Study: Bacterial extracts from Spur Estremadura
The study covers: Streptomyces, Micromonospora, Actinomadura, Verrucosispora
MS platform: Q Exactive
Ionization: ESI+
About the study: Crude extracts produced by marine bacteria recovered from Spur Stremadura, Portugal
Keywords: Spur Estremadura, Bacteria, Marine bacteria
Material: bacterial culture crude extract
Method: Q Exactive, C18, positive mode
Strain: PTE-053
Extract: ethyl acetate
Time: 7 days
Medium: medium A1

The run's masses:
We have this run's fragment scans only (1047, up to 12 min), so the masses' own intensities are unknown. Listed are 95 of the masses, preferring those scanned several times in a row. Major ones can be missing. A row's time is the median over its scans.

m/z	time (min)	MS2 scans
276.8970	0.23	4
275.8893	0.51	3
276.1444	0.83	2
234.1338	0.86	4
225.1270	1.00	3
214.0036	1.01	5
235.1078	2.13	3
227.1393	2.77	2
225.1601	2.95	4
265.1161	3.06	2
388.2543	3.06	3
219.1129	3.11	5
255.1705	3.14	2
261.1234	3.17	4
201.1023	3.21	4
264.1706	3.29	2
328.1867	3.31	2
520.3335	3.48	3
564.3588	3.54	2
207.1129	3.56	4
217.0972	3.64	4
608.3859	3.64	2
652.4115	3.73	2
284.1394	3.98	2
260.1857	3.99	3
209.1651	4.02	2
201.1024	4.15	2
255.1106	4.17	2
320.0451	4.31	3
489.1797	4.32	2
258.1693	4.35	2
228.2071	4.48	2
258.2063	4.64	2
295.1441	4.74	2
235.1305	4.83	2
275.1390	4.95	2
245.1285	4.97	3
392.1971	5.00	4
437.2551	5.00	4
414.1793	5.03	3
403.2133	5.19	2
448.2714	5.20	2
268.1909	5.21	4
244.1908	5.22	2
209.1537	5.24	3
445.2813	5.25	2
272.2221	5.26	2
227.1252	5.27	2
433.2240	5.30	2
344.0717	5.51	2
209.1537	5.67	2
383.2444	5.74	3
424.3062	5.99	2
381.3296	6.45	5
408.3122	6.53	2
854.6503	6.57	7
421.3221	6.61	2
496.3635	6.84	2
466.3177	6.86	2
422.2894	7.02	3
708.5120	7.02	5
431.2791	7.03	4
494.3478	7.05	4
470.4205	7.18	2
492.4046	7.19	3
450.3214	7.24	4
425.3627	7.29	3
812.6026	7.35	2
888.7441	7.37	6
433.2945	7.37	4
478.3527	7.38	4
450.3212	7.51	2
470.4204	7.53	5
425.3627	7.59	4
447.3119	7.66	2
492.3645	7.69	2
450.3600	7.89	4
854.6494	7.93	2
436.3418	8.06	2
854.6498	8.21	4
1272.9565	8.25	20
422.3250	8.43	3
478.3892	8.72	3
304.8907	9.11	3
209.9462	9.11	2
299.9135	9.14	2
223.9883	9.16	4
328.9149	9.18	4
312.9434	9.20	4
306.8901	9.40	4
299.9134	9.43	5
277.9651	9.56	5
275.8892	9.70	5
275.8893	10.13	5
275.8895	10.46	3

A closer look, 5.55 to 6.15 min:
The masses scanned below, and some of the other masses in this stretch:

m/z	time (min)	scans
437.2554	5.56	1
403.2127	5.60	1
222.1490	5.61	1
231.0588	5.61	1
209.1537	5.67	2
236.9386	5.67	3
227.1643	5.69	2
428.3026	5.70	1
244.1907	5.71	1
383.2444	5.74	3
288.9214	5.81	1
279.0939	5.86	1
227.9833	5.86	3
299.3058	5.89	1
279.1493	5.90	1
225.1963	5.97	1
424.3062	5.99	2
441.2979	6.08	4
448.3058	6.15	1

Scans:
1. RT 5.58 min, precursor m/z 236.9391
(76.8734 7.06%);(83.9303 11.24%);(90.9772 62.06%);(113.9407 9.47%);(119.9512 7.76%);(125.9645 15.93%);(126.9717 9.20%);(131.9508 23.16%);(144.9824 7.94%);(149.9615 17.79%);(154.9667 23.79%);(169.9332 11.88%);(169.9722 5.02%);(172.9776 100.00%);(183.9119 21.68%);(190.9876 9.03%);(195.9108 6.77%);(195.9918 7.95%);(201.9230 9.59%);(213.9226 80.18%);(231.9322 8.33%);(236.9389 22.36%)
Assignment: Likely inorganic or metal-containing ion. Estimated probability 0.80.

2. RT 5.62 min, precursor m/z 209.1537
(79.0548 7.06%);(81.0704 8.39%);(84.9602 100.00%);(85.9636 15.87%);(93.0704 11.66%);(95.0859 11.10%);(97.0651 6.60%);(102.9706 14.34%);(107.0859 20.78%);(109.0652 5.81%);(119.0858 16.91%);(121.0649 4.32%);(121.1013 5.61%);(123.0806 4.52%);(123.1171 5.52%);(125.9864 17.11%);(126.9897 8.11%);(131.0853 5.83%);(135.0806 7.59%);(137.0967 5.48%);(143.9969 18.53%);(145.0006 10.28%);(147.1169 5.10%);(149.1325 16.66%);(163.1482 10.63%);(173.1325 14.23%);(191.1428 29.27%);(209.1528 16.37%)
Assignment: The ion is C13H21O2+. This scan alone may not settle the call. Some main peaks are unassigned, so the spectrum may be mixed.

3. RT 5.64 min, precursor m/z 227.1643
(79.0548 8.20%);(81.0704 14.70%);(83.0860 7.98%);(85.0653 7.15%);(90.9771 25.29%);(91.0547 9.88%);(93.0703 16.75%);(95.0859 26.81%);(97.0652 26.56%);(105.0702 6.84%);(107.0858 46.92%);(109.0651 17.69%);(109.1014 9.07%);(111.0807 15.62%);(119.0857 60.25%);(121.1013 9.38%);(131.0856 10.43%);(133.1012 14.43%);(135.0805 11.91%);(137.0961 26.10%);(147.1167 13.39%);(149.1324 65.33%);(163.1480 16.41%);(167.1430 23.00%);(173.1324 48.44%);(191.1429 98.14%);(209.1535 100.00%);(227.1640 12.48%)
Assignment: The ion is C13H23O3+. Estimated probability 1.00.
Peak formulas, by exact mass:
79.0548 C6H7+
81.0704 C6H9+
83.0860 C6H11+
85.0653 C5H9O+
91.0547 C7H7+
93.0703 C7H9+
95.0859 C7H11+
97.0652 C6H9O+
105.0702 C8H9+
107.0858 C8H11+
109.0651 C7H9O+
109.1014 C8H13+
111.0807 C7H11O+
119.0857 C9H11+
121.1013 C9H13+
131.0856 C10H11+
133.1012 C10H13+
137.0961 C9H13O+
147.1167 C11H15+
149.1324 C11H17+
163.1480 C12H19+
167.1430 C11H19O+
173.1324 C13H17+
191.1429 C13H19O+
209.1535 C13H21O2+
227.1640 C13H23O3+ (precursor)

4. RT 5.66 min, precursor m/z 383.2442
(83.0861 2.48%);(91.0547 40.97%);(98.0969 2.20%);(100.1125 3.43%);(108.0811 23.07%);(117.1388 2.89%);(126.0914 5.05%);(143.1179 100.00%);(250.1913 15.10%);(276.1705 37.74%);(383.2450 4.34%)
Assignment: Likely 1-benzyl-3-[6-(benzylcarbamoylamino)hexyl]urea, O=C(NCCCCCCNC(=O)NCc1ccccc1)NCc1ccccc1 (C22H30N4O2, [M+H]+). Estimated probability 0.74. Class: Benzene and substituted derivatives.
Candidates for C22H30N4O2 [M+H]+, with the chance of each:
1-benzyl-3-[6-(benzylcarbamoylamino)hexyl]urea, O=C(NCCCCCCNC(=O)NCc1ccccc1)NCc1ccccc1: 74%
other: 26%
Peak formulas, by exact mass:
91.0547 C7H7+ benzyl/tropylium
108.0811 C7H10N+ (*NCc1ccccc1)
126.0914 C7H12NO+
143.1179 C7H15N2O+
250.1913 C14H24N3O+ (*NCCCCCCNC(=O)NCc1ccccc1)
276.1705 C15H22N3O2+ (*C(=O)NCCCCCCNC(=O)NCc1ccccc1)
383.2450 C22H31N4O2+ (precursor)

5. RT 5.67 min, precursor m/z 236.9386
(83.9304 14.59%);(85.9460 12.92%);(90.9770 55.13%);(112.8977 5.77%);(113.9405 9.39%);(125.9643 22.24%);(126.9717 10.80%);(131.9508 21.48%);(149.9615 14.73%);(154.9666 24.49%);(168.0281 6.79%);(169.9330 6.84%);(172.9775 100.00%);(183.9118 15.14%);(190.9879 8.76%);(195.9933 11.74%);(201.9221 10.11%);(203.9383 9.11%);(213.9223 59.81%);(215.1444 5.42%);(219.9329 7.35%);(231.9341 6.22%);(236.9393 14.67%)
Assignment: Likely inorganic or metal-containing ion. Estimated probability 0.80.

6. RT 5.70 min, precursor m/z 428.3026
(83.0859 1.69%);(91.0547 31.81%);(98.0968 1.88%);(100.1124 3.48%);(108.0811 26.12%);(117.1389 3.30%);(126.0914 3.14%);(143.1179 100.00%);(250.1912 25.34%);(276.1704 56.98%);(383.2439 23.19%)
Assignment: Losses from the precursor: C2H7N to 383.2439. By mass alone: 108.0811 C7H10N+, 91.0547 C7H7+. Commonly read as 91.0547 (benzyl or tropylium), though other structures fit. No formula scored well. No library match.

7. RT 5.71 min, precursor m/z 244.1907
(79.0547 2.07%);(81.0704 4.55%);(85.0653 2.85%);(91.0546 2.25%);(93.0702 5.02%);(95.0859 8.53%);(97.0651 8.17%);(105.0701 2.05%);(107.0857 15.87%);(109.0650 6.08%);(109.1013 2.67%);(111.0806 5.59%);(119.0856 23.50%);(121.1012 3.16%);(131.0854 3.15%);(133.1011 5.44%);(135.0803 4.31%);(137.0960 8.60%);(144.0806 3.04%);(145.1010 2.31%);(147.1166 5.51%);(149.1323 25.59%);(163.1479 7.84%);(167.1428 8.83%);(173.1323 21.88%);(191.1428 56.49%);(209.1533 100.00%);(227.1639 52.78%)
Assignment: Ion C13H26NO3+, likely [M+NH4]+ of C13H22O3; structure open. Estimated probability 0.96.
Peak formulas, by exact mass:
81.0704 C6H9+
93.0702 C7H9+
95.0859 C7H11+
97.0651 C6H9O+
107.0857 C8H11+
109.0650 C7H9O+
111.0806 C7H11O+
119.0856 C9H11+
133.1011 C10H13+
147.1166 C11H15+
149.1323 C11H17+
163.1479 C12H19+
167.1428 C11H19O+
173.1323 C13H17+
191.1428 C13H19O+
209.1533 C13H21O2+
227.1639 C13H23O3+

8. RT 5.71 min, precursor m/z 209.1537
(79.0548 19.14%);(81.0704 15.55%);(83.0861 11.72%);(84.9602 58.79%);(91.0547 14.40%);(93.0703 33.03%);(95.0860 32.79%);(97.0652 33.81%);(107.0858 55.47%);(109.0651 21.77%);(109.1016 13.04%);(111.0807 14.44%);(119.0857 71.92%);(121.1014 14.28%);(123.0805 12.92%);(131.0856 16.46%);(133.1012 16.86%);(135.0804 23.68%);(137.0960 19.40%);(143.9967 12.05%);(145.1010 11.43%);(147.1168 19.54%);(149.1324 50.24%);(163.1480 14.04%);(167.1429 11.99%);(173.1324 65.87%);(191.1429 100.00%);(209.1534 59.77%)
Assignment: Comes out with scan 7, and together they fit one molecule, C13H22O3, as [M+NH4]+ there and [M+H-H2O]+ here. The ion is then C13H21O2+.
Peak formulas, by exact mass:
79.0548 C6H7+
81.0704 C6H9+
83.0861 C6H11+
91.0547 C7H7+
93.0703 C7H9+
95.0860 C7H11+
97.0652 C6H9O+
107.0858 C8H11+
109.0651 C7H9O+
109.1016 C8H13+
111.0807 C7H11O+
119.0857 C9H11+
121.1014 C9H13+
123.0805 C8H11O+
131.0856 C10H11+
133.1012 C10H13+
135.0804 C9H11O+
137.0960 C9H13O+
145.1010 C11H13+
147.1168 C11H15+
149.1324 C11H17+
163.1480 C12H19+
167.1429 C11H19O+
173.1324 C13H17+
191.1429 C13H19O+
209.1534 C13H21O2+ (precursor)

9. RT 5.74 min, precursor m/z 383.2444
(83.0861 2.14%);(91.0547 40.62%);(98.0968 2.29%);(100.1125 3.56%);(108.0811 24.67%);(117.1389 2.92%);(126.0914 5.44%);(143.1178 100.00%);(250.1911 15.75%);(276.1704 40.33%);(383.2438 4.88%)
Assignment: Likely 1-benzyl-3-[6-(benzylcarbamoylamino)hexyl]urea, O=C(NCCCCCCNC(=O)NCc1ccccc1)NCc1ccccc1 (C22H30N4O2, [M+H]+). Estimated probability 0.74. Class: Benzene and substituted derivatives.
Candidates for C22H30N4O2 [M+H]+, with the chance of each:
1-benzyl-3-[6-(benzylcarbamoylamino)hexyl]urea, O=C(NCCCCCCNC(=O)NCc1ccccc1)NCc1ccccc1: 74%
other: 26%
Peak formulas, by exact mass:
91.0547 C7H7+ benzyl/tropylium
108.0811 C7H10N+ (*NCc1ccccc1)
126.0914 C7H12NO+
143.1178 C7H15N2O+
250.1911 C14H24N3O+ (*NCCCCCCNC(=O)NCc1ccccc1)
276.1704 C15H22N3O2+ (*C(=O)NCCCCCCNC(=O)NCc1ccccc1)
383.2438 C22H31N4O2+ (precursor)

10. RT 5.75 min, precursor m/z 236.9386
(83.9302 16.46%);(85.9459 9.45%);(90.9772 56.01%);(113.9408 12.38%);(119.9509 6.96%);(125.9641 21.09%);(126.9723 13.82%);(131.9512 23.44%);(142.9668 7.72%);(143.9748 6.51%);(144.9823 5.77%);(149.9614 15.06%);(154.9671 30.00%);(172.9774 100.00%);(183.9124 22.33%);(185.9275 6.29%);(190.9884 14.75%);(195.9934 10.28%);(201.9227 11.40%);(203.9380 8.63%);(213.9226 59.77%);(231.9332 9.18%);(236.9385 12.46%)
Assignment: Likely inorganic or metal-containing ion. Estimated probability 0.80.

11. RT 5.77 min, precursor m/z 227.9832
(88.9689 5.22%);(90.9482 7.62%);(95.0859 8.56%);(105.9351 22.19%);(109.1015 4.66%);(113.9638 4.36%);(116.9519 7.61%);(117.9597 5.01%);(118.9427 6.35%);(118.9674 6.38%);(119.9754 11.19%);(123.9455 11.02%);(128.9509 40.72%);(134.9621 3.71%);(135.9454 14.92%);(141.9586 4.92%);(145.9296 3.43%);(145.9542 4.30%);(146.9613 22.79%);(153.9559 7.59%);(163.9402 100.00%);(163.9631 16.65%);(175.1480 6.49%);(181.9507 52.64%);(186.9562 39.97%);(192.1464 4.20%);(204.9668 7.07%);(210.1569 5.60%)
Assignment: Likely inorganic or metal-containing ion. Estimated probability 0.80.

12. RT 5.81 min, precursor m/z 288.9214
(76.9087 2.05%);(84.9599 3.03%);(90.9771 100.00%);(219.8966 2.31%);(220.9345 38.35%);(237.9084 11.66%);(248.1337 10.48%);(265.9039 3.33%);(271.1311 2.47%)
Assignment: Likely inorganic or metal-containing ion. Estimated probability 0.80.

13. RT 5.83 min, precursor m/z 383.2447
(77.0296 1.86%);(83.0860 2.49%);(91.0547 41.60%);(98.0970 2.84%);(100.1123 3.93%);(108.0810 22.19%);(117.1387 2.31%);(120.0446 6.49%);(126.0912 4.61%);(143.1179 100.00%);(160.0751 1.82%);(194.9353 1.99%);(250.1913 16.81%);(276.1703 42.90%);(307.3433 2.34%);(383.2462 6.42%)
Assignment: Likely 1-benzyl-3-[6-(benzylcarbamoylamino)hexyl]urea, O=C(NCCCCCCNC(=O)NCc1ccccc1)NCc1ccccc1 (C22H30N4O2, [M+H]+). Estimated probability 0.74. Class: Benzene and substituted derivatives.
Candidates for C22H30N4O2 [M+H]+, with the chance of each:
1-benzyl-3-[6-(benzylcarbamoylamino)hexyl]urea, O=C(NCCCCCCNC(=O)NCc1ccccc1)NCc1ccccc1: 74%
other: 26%
Peak formulas, by exact mass:
91.0547 C7H7+ benzyl/tropylium
108.0810 C7H10N+ (*NCc1ccccc1)
120.0446 C7H6NO+
126.0912 C7H12NO+
143.1179 C7H15N2O+
250.1913 C14H24N3O+ (*NCCCCCCNC(=O)NCc1ccccc1)
276.1703 C15H22N3O2+ (*C(=O)NCCCCCCNC(=O)NCc1ccccc1)
383.2462 C22H31N4O2+ (precursor)

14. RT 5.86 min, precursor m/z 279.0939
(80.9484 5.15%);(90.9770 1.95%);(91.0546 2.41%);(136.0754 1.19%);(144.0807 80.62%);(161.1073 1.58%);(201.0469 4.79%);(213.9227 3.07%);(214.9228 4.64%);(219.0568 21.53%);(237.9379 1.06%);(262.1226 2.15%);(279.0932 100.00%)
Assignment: Best ion formula, uncertain: C18H16OP+. Some main peaks are unassigned, so the spectrum may be mixed.

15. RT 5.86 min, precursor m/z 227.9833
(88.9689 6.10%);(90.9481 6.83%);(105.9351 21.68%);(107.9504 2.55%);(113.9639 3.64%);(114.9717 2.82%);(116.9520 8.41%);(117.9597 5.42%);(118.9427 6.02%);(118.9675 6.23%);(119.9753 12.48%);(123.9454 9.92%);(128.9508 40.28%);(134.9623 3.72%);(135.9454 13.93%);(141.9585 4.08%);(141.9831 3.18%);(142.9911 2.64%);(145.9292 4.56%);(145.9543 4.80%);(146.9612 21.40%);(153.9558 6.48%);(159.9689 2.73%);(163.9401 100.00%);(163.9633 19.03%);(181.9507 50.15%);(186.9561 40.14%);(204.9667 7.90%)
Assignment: Likely inorganic or metal-containing ion. Estimated probability 0.80.

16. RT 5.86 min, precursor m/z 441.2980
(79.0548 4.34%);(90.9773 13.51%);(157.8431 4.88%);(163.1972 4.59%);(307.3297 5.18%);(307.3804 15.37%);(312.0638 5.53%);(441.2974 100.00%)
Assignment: Best ion formula, uncertain: C26H42NaO4+. This scan alone may not settle the call.

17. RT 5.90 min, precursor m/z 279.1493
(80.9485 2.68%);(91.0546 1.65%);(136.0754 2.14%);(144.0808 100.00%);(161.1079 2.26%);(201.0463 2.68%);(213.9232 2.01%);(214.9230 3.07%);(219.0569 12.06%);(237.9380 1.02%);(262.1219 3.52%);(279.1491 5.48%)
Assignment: [M+H]+ of C18H18N2O; best candidate, uncertain: N-[2-(1H-indol-3-yl)ethyl]-2-phenylacetamide, O=C(Cc1ccccc1)NCCc1c[nH]c2ccccc12. Estimated probability 0.64.
Candidates for C18H18N2O [M+H]+, with the chance of each:
N-[2-(1H-indol-3-yl)ethyl]-2-phenylacetamide, O=C(Cc1ccccc1)NCCc1c[nH]c2ccccc12: 64%
other: 36%
Peak formulas, by exact mass:
144.0808 C10H10N+
279.1491 C18H19N2O+ (precursor)

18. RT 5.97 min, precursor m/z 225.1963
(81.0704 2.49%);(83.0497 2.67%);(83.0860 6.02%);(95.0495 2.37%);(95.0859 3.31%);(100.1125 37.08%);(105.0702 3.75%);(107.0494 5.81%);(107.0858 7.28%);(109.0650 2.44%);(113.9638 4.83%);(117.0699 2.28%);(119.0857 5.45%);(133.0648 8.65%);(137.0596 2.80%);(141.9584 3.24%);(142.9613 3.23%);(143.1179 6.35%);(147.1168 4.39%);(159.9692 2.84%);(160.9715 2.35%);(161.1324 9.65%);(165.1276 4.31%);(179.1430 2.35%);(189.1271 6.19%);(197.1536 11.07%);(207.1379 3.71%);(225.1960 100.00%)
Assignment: [M+H]+ of C13H24N2O; best candidate, uncertain: Dicyclohexylurea, O=C(NC1CCCCC1)NC1CCCCC1. Estimated probability 0.58.
Candidates for C13H24N2O [M+H]+, with the chance of each:
Dicyclohexylurea, O=C(NC1CCCCC1)NC1CCCCC1: 58%
other: 42%
Peak formulas, by exact mass:
81.0704 C6H9+
83.0497 C5H7O+
83.0860 C6H11+
95.0495 C6H7O+
95.0859 C7H11+
100.1125 C6H14N+
105.0702 C8H9+
107.0494 C7H7O+
107.0858 C8H11+
109.0650 C7H9O+
117.0699 C9H9+
119.0857 C9H11+
143.1179 C7H15N2O+
147.1168 C11H15+
161.1324 C12H17+
165.1276 C11H17O+
179.1430 C12H19O+
225.1960 C13H25N2O+ (precursor)

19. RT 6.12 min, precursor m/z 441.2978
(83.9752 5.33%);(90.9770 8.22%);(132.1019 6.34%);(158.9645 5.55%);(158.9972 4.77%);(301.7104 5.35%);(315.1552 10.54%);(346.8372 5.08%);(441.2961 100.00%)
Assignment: Best ion formula, uncertain: C26H42NaO4+. This scan alone may not settle the call.

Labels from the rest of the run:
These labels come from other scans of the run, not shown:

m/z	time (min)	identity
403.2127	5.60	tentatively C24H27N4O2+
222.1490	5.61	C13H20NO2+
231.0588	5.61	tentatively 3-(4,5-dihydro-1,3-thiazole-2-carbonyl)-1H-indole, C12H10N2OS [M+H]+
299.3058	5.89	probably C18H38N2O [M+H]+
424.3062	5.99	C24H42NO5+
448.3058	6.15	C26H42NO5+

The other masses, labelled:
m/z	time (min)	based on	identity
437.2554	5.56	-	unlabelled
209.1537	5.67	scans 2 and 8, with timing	probably [M+H-H2O]+ of the molecule that gives 244.1907 (C13H22O3)
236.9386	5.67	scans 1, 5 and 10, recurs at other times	probably an inorganic or metal-containing ion (perhaps background, or a peak's tail)
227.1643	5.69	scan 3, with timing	probably [M+H]+ of the molecule that gives 244.1907 (C13H22O3)
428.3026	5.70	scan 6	unlabelled
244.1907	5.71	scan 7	probably C13H22O3 [M+NH4]+
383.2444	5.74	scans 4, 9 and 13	likely 1-benzyl-3-[6-(benzylcarbamoylamino)hexyl]urea, C22H30N4O2 [M+H]+, usually a lab contaminant
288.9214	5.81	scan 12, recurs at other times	probably an inorganic or metal-containing ion (perhaps background, or a peak's tail)
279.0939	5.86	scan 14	tentatively C18H16OP+ (the spectrum may be mixed)
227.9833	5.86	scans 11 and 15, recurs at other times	probably an inorganic or metal-containing ion (perhaps background, or a peak's tail)
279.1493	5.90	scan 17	tentatively N-[2-(1H-indol-3-yl)ethyl]-2-phenylacetamide, C18H18N2O [M+H]+
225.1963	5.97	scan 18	tentatively Dicyclohexylurea, C13H24N2O [M+H]+, usually a lab contaminant
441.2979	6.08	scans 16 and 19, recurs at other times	tentatively C26H42NaO4+ (perhaps background, or a peak's tail)

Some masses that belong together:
- At 5.71 min, 3 masses probably come from one molecule, C13H22O3: 244.1907 [M+NH4]+, 227.1643 [M+H]+ and 209.1537 [M+H-H2O]+.